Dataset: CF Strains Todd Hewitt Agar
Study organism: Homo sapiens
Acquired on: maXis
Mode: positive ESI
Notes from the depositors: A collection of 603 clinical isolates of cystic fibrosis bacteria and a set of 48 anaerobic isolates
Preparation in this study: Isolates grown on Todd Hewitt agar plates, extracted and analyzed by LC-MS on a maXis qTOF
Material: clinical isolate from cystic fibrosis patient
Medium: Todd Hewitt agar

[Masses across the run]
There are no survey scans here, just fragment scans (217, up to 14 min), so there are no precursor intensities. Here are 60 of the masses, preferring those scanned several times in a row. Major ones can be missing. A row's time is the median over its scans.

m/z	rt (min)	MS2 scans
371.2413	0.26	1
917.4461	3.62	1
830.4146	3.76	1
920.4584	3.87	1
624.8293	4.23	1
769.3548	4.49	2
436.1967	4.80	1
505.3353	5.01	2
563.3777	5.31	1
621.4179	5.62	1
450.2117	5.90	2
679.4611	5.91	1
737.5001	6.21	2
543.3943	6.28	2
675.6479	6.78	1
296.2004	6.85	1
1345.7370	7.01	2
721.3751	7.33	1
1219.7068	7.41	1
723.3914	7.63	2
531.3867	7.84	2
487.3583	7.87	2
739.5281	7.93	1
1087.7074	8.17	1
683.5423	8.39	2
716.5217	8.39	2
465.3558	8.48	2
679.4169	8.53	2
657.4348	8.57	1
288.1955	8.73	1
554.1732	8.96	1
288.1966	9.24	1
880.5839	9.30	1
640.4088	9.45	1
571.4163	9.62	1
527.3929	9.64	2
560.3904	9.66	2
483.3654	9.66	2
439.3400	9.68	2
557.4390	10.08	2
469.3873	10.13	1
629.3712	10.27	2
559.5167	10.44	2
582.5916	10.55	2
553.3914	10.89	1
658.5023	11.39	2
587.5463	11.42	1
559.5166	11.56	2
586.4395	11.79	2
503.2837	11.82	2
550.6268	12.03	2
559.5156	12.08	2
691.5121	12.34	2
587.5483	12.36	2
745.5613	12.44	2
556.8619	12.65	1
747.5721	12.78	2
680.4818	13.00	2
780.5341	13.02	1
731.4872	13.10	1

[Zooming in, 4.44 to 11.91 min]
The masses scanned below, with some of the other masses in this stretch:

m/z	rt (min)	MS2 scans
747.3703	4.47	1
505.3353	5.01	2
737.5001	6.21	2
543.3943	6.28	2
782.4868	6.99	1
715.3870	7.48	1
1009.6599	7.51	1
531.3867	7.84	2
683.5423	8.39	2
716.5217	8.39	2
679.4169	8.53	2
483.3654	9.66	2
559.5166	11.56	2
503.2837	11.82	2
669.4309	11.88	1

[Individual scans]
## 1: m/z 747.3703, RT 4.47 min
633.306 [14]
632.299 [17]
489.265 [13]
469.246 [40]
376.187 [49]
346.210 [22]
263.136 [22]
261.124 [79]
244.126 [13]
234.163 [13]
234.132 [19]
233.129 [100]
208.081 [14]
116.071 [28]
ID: Ion C39H51N6O9+, likely [M+H]+ of C39H50N6O9; structure open. A better scan would help confirm this. Confidence 0.82.
Peak formulas, by exact mass: 116.071: C5H10NO2+; 233.129: C13H17N2O2+; 244.126: C5H18N5O6+; 261.124: C14H17N2O3+; 632.299: C35H42N3O8+

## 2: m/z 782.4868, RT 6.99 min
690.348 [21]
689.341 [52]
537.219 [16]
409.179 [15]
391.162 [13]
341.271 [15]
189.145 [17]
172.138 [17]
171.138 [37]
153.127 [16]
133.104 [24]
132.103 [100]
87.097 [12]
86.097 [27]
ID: Low-mass fragments fit 132.103 C6H14NO2+, 86.097 C5H12N+. Commonly read as 86.097 (leucine or isoleucine immonium), though other structures fit. Formula: undetermined. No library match.

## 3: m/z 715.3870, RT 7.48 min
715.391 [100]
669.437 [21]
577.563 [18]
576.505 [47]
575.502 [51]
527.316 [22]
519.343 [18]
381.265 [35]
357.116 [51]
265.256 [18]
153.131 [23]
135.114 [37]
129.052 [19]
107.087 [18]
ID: Tentative composition C34H60NaO14+. A better scan would help confirm this.

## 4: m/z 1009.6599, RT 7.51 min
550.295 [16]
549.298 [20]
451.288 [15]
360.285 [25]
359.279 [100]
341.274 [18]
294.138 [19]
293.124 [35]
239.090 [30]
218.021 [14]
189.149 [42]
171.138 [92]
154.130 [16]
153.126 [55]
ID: [2M+H]+ of C26H48O9; a weak lead is Rha-C10-C10, CCCCCCCC(CC(=O)O)OC(=O)CC(CCCCCCC)OC1OC(C)C(O)C(O)C1O or something close to it. This ion alone may not settle the call. Confidence 0.56.
Peak formulas, by exact mass: 153.126: C10H17O+; 171.138: C10H19O2+; 189.149: C10H21O3+; 239.090: C12H15O5+; 293.124: C12H21O8+; 359.279: C20H39O5+; 451.288: C22H43O9+

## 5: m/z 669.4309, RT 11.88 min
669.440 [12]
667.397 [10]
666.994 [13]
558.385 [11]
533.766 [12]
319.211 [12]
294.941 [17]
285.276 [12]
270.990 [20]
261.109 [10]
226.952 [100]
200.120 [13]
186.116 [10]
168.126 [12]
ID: Formula: undetermined. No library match.

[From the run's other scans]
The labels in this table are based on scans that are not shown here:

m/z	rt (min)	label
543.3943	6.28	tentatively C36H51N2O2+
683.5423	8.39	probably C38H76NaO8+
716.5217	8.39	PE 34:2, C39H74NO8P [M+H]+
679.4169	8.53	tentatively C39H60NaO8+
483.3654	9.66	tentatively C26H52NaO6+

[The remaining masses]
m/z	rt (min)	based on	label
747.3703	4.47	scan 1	probably C39H50N6O9 [M+H]+
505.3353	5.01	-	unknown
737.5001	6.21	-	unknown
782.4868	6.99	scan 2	unknown
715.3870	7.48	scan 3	tentatively C34H60NaO14+
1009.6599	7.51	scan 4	tentatively Rha-C10-C10 or an isomer, C26H48O9 [2M+H]+
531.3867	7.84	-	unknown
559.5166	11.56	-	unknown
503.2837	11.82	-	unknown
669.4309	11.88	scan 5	unknown